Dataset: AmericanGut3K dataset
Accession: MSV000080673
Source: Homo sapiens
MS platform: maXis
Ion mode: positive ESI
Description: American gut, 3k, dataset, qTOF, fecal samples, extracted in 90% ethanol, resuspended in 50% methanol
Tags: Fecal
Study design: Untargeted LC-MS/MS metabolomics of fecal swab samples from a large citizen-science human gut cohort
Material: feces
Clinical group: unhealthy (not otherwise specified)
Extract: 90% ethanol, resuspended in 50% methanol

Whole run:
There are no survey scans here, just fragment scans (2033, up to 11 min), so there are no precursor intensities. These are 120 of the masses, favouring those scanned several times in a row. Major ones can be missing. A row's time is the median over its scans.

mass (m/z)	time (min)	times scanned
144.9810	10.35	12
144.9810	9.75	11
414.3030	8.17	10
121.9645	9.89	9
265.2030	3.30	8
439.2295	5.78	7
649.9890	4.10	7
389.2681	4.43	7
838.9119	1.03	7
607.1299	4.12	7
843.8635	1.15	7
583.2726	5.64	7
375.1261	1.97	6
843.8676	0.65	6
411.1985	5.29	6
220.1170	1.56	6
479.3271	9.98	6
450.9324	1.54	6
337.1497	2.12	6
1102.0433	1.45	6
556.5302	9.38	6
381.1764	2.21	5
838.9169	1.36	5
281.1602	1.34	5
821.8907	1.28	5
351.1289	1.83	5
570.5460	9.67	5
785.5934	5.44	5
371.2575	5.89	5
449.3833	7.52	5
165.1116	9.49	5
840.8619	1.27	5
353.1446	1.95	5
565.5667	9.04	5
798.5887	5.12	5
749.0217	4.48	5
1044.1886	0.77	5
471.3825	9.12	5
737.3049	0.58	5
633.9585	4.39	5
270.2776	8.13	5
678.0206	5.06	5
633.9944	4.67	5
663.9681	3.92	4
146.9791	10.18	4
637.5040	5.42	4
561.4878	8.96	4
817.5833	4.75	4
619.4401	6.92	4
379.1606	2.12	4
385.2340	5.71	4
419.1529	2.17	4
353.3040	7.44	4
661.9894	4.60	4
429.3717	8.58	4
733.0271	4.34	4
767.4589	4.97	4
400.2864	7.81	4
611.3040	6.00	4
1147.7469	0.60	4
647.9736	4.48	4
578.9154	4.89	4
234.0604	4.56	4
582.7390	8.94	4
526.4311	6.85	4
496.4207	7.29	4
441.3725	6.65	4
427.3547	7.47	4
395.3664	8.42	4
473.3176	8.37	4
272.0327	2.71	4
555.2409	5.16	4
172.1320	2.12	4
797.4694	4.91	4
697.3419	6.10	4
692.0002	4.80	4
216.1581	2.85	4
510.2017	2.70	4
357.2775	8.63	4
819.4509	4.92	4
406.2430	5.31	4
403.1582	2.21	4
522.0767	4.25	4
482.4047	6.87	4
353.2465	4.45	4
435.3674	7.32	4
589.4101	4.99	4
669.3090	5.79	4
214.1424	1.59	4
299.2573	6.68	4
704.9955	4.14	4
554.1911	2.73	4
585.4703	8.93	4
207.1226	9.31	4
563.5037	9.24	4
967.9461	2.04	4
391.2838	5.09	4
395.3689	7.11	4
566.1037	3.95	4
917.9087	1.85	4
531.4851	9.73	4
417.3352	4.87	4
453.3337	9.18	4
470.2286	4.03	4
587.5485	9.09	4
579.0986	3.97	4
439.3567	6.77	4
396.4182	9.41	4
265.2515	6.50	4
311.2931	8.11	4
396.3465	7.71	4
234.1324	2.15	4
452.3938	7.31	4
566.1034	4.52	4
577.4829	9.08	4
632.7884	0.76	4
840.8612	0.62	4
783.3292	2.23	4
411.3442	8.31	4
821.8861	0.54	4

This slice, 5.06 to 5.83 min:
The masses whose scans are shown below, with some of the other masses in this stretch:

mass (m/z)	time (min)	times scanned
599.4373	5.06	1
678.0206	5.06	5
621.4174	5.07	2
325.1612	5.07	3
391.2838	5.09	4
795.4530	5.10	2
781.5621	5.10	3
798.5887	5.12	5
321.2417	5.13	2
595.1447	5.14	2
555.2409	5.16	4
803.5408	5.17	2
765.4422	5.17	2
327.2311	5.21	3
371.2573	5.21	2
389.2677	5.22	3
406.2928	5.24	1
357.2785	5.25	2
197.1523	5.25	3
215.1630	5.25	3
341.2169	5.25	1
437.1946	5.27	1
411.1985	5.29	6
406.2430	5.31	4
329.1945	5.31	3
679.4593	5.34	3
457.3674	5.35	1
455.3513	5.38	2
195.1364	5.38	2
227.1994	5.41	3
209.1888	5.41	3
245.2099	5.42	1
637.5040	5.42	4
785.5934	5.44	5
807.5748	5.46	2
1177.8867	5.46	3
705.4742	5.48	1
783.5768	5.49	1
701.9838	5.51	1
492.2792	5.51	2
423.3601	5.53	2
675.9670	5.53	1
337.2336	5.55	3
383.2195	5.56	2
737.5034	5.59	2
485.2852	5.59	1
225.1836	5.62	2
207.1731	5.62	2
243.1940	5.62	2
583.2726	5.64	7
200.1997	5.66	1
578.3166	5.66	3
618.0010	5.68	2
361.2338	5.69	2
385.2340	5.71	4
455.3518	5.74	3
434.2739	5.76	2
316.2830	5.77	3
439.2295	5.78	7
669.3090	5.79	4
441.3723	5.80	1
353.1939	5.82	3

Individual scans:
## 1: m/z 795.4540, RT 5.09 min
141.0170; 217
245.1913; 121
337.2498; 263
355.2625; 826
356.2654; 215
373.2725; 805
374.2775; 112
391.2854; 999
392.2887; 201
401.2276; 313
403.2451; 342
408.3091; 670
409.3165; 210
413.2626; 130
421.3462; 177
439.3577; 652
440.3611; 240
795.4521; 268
Best ion formula, uncertain: C42H67O14+. Estimated probability 0.58.

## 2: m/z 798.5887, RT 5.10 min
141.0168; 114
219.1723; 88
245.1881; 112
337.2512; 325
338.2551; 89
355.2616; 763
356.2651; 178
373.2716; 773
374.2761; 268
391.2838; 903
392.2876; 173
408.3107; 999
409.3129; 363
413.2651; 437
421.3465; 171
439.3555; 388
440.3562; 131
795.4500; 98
Best ion formula, uncertain: C48H80NO8+. This ion alone may not settle the call. Estimated probability 0.80.

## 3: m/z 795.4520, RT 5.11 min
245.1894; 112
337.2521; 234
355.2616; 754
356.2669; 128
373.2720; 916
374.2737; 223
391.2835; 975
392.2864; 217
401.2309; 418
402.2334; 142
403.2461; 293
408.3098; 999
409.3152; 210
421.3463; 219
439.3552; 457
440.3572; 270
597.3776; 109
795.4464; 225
Best ion formula, uncertain: C42H67O14+. Estimated probability 0.58.

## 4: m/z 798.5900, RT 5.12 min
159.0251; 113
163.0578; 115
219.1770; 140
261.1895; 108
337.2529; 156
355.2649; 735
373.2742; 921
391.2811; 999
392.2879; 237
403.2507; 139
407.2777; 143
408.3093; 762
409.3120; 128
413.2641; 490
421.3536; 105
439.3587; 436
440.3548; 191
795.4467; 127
Best ion formula, uncertain: C48H80NO8+. This ion alone may not settle the call. Estimated probability 0.74.

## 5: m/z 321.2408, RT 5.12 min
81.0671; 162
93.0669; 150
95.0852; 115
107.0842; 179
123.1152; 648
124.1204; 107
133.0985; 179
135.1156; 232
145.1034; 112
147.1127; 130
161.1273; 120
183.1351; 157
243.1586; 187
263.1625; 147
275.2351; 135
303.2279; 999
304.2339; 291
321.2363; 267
Ion formula C20H33O3+; adduct and structure open. Estimated probability 1.00.

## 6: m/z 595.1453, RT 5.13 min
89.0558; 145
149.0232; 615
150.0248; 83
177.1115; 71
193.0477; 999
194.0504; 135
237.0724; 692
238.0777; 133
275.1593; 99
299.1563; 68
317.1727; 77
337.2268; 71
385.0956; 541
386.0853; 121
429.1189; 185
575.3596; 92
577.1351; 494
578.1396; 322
Tentatively O=C(O)c1ccc(C(=O)OCCOC(=O)c2ccc(C(=O)OCCOC(=O)c3ccc(C(=O)OCCO)cc3)cc2)cc1 (C30H26O13, [M+H]+). Estimated probability 0.57.
Ranked candidates for C30H26O13 [M+H]+:
- O=C(O)c1ccc(C(=O)OCCOC(=O)c2ccc(C(=O)OCCOC(=O)c3ccc(C(=O)OCCO)cc3)cc2)cc1: 0.57
- other: 0.43

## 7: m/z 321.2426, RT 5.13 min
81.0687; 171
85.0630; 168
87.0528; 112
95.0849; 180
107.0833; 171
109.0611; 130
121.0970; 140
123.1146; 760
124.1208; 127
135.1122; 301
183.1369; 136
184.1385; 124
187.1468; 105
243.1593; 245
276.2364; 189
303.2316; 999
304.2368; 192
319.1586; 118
Ion formula C20H33O3+; adduct and structure open.

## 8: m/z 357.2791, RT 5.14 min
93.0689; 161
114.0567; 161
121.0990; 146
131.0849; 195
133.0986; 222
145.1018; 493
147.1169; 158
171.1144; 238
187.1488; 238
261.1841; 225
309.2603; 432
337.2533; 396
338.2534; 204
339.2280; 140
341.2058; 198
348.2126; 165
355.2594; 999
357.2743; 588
Ion formula C24H37O2+; adduct and structure open. This scan alone may not settle the call.

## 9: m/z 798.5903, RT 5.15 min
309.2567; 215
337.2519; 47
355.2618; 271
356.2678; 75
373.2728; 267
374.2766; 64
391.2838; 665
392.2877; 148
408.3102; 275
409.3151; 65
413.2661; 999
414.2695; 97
Best ion formula, uncertain: C48H80NO8+. This ion alone may not settle the call. Estimated probability 0.74.

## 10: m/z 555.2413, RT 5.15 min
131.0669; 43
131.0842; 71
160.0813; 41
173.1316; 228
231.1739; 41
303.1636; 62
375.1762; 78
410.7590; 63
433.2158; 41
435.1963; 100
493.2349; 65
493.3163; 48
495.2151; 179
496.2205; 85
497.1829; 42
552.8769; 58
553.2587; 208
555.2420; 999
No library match. No confident formula. Neutral losses: C2H4O2 to 495.2151, C6H12O6 to 375.1762. Low-mass fragments fit 173.1316 C13H17+, 131.0842 C10H11+.

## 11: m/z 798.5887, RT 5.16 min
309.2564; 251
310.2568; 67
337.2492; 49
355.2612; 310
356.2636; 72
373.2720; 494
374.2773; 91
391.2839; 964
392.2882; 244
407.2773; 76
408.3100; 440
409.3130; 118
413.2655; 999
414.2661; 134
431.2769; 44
Best ion formula, uncertain: C48H80NO8+. This ion alone may not settle the call. Estimated probability 0.85.

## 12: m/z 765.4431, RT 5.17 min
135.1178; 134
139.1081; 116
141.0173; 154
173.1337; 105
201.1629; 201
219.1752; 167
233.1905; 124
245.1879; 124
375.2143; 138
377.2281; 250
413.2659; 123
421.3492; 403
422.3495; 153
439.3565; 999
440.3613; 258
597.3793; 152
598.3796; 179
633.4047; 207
Best ion formula, uncertain: C41H65O13+. Estimated probability 0.83.

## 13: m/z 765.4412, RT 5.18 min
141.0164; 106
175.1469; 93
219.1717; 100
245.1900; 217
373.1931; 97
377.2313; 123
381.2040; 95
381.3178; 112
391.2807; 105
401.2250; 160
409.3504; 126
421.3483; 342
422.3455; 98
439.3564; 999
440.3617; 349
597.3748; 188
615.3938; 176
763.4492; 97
Ion formula C41H65O13+; adduct and structure open. Estimated probability 0.96.
Ranked candidates for C41H64O13 [M+H]+:
- CC1(C)CC(=O)C2(C)CCC3(C)C(=CCC4C5(C)CCC(OC6OC(C(=O)O)C(O)C(O)C6OC6OCC(O)C(O)C6O)C(C)(CO)C5CCC43C)C2C1: 0.17
- other: 0.83

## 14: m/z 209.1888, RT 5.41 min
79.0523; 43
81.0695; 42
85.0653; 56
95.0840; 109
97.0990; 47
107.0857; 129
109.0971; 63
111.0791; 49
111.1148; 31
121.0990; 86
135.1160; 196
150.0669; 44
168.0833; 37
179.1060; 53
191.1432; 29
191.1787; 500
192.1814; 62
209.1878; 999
Ion formula C14H25O+; adduct and structure open. Estimated probability 0.99.

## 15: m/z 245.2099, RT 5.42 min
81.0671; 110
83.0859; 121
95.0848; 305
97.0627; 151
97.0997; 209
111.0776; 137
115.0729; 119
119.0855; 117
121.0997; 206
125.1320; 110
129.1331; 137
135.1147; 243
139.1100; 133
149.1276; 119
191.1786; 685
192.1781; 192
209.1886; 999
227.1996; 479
Ion C14H29O3+, likely [M+H]+ of C14H28O3; structure open. Estimated probability 0.95.
Ranked candidates for C14H28O3 [M+H]+:
- hydroxytetradecanoate, CCCCCCCCCCCC(O)CC(=O)O: 0.13
- 5-hydroxy-tetradecanoic acid, CCCCCCCCCC(O)CCCC(=O)O: 0.05
- 8-hydroxytetradecanoic acid, CCCCCCC(O)CCCCCCC(=O)O: 0.03
- 7-Hydroxytetradecanoic Acid, CCCCCCCC(O)CCCCCC(=O)O: 0.03
- other: 0.76

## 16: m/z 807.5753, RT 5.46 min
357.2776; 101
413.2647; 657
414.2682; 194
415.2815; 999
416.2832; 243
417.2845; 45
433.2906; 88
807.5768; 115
Ion formula C48H80NaO8+; adduct and structure open. Estimated probability 0.96. Likely class: Steroids and steroid derivatives.

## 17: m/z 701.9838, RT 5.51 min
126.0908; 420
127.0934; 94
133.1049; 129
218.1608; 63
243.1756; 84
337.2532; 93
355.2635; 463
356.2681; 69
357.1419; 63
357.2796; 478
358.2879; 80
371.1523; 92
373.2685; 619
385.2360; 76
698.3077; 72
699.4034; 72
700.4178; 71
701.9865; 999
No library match. No confident formula.

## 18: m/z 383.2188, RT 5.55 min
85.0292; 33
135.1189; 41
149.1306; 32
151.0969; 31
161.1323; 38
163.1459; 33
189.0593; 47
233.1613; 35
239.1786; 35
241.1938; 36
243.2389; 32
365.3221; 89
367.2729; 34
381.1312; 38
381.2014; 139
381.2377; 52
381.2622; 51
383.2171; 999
Best ion formula, uncertain: C22H32NaO4+.

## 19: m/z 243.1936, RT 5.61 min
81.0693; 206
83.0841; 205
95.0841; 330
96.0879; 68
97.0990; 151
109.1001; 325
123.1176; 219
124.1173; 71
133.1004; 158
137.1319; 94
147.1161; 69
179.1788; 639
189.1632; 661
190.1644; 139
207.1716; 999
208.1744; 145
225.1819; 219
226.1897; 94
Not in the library, but it fragments like 3-hydroxylauric acid (CCCCCCCCCC(O)CC(=O)O) offset by +26.0157 = +C2H2. (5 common, 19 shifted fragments) Formula C14H26O3, [M+H]+. The scaffold is a hypothesis.

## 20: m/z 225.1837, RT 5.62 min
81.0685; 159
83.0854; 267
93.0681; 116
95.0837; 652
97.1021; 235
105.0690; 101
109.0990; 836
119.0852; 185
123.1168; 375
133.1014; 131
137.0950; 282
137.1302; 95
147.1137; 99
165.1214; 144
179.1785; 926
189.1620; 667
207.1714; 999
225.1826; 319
Comes out with scan 19, and the two masses fit one molecule, C14H26O3, as [M+H]+ there and [M+H-H2O]+ here. That would make the ion C14H25O2+.

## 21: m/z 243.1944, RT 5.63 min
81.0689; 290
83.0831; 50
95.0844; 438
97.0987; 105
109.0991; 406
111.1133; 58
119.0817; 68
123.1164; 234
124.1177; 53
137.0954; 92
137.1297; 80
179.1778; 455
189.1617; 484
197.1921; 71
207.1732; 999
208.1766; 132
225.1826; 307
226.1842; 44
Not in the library, but it fragments like 3-hydroxylauric acid (CCCCCCCCCC(O)CC(=O)O) offset by +26.0157 = +C2H2. 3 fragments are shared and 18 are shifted. That gives C14H26O3 ([M+H]+). The formula is firmer than the structure.

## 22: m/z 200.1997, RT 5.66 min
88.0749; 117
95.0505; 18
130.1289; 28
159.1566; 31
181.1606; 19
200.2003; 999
Ion C12H26NO+, likely [M+H]+ of C12H25NO; structure open. Estimated probability 0.91.
Ranked candidates for C12H25NO [M+H]+:
- Dodecanamide, CCCCCCCCCCCC(N)=O: 0.36
- 4-octylmorpholine, CCCCCCCCN1CCOCC1: 0.03
- other: 0.61

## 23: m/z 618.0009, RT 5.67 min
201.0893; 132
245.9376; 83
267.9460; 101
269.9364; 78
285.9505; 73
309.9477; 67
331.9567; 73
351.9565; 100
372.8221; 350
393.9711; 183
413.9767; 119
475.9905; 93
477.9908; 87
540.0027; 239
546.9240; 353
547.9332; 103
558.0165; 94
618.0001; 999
Reads as inorganic or metal-containing ion. Estimated probability 0.80.

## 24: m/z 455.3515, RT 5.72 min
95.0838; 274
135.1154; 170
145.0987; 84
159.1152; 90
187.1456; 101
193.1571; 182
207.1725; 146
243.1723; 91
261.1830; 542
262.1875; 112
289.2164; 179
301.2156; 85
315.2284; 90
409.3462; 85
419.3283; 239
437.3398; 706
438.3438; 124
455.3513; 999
Ion formula C30H47O3+; adduct and structure open. Estimated probability 1.00. Likely class: Prenol lipids.

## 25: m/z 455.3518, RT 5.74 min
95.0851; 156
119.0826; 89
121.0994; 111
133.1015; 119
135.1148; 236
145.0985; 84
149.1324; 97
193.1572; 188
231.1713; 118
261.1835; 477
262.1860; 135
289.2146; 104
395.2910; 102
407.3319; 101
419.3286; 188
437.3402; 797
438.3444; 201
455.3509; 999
Ion formula C30H47O3+; adduct and structure open. Estimated probability 1.00. Likely class: Prenol lipids.

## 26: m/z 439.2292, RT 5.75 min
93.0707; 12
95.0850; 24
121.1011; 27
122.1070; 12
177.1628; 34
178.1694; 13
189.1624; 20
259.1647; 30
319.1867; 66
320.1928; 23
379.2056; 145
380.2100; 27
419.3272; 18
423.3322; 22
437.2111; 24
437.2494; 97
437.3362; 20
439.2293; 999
Ion C21H36NaO8+, likely [M+Na]+ of C21H36O8; structure open. Estimated probability 0.94. Likely class: Carboxylic acids and derivatives.

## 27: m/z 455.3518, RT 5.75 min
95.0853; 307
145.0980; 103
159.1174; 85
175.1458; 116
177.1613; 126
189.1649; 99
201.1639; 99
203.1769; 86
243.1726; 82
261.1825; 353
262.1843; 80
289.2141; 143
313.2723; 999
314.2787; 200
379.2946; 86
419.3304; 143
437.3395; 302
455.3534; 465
Ion formula C30H47O3+; adduct and structure open. Estimated probability 1.00.

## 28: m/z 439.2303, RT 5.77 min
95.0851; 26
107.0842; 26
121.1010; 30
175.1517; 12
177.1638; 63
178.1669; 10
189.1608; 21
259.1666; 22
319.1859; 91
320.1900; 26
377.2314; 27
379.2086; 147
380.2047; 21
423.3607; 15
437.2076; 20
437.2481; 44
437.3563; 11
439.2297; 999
Ion C21H36NaO8+, likely [M+Na]+ of C21H36O8; structure open. Estimated probability 0.95. Likely class: Carboxylic acids and derivatives.

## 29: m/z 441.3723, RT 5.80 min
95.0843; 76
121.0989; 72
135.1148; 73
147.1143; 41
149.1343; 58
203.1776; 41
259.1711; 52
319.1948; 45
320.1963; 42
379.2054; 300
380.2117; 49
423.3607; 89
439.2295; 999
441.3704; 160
Ion formula C30H49O2+; adduct and structure open. Some main peaks are unassigned, so the spectrum may be mixed.

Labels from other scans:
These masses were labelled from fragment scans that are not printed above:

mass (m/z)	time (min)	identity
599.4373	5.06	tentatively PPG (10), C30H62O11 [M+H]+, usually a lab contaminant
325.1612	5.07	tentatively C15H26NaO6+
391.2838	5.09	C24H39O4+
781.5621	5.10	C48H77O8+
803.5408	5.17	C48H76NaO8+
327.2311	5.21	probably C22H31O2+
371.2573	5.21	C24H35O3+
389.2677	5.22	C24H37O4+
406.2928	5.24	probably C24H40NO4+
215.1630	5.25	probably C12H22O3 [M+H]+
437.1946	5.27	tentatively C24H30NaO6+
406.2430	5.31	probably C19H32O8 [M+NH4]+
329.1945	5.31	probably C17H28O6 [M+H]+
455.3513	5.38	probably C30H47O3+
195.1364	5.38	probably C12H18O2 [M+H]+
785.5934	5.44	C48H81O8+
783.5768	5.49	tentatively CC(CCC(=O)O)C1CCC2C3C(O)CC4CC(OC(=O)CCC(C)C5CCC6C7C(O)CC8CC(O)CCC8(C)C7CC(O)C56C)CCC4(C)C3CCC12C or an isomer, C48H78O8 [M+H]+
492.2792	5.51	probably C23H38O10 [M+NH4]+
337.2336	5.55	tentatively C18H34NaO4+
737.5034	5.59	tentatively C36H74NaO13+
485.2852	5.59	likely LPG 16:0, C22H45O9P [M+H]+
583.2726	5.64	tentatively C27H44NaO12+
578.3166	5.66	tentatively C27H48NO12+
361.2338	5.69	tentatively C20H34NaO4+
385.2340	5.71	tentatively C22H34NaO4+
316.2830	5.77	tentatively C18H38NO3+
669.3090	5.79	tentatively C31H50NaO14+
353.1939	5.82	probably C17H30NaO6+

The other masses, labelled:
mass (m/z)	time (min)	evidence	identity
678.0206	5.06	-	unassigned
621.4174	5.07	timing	probably [M+Na]+ of the molecule that gives 599.4373 (tentatively PPG (10)), usually a lab contaminant
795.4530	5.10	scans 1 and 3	tentatively C42H67O14+
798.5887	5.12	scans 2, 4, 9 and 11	tentatively C48H80NO8+
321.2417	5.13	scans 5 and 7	C20H33O3+
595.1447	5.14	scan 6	tentatively O=C(O)c1ccc(C(=O)OCCOC(=O)c2ccc(C(=O)OCCOC(=O)c3ccc(C(=O)OCCO)cc3)cc2)cc1, C30H26O13 [M+H]+, usually a lab contaminant
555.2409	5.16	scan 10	unassigned
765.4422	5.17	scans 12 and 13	tentatively C41H65O13+
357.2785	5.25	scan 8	probably C24H37O2+
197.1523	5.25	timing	probably [M+H-H2O]+ of the molecule that gives 215.1630 (C12H22O3)
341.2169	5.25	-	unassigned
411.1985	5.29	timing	probably [M+Na]+ of the molecule that gives 406.2430 (C19H32O8)
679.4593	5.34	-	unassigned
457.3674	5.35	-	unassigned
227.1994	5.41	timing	probably [M+H-H2O]+ of the molecule that gives 245.2099 (C14H28O3)
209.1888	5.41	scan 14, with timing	probably [M+H-2H2O]+ of the molecule that gives 245.2099 (C14H28O3)
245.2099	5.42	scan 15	probably C14H28O3 [M+H]+
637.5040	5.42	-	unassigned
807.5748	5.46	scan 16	C48H80NaO8+
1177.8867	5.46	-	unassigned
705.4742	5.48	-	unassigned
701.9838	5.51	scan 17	unassigned
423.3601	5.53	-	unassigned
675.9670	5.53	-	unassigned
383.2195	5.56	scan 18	tentatively C22H32NaO4+
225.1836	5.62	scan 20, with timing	probably [M+H-H2O]+ of the molecule that gives 243.1940 (C14H26O3)
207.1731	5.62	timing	probably [M+H-2H2O]+ of the molecule that gives 243.1940 (C14H26O3)
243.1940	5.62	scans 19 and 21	probably C14H26O3 [M+H]+
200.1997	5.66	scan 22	probably C12H25NO [M+H]+
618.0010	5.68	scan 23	probably an inorganic or metal-containing ion
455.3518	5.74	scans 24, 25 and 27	C30H47O3+
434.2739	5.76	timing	probably [M+NH4]+ of the molecule that gives 439.2295 (C21H36O8)
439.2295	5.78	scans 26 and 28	probably C21H36O8 [M+Na]+
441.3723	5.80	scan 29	probably C30H49O2+ (the spectrum may be mixed)

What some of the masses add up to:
- At 5.06 min, 2 masses probably come from one molecule, tentatively PPG (10) (C30H62O11), usually a lab contaminant: 599.4373 [M+H]+ and 621.4174 [M+Na]+.
- At 5.25 min, 2 masses probably come from one molecule, C12H22O3: 215.1630 [M+H]+ and 197.1523 [M+H-H2O]+.
- At 5.31 min, 2 masses probably come from one molecule, C19H32O8: 406.2430 [M+NH4]+ and 411.1985 [M+Na]+.
- At 5.42 min, 3 masses probably come from one molecule, C14H28O3: 245.2099 [M+H]+, 227.1994 [M+H-H2O]+ and 209.1888 [M+H-2H2O]+.
- At 5.62 min, 3 masses probably come from one molecule, C14H26O3: 243.1940 [M+H]+, 225.1836 [M+H-H2O]+ and 207.1731 [M+H-2H2O]+.
- At 5.78 min, 2 masses probably come from one molecule, C21H36O8: 439.2295 [M+Na]+ and 434.2739 [M+NH4]+.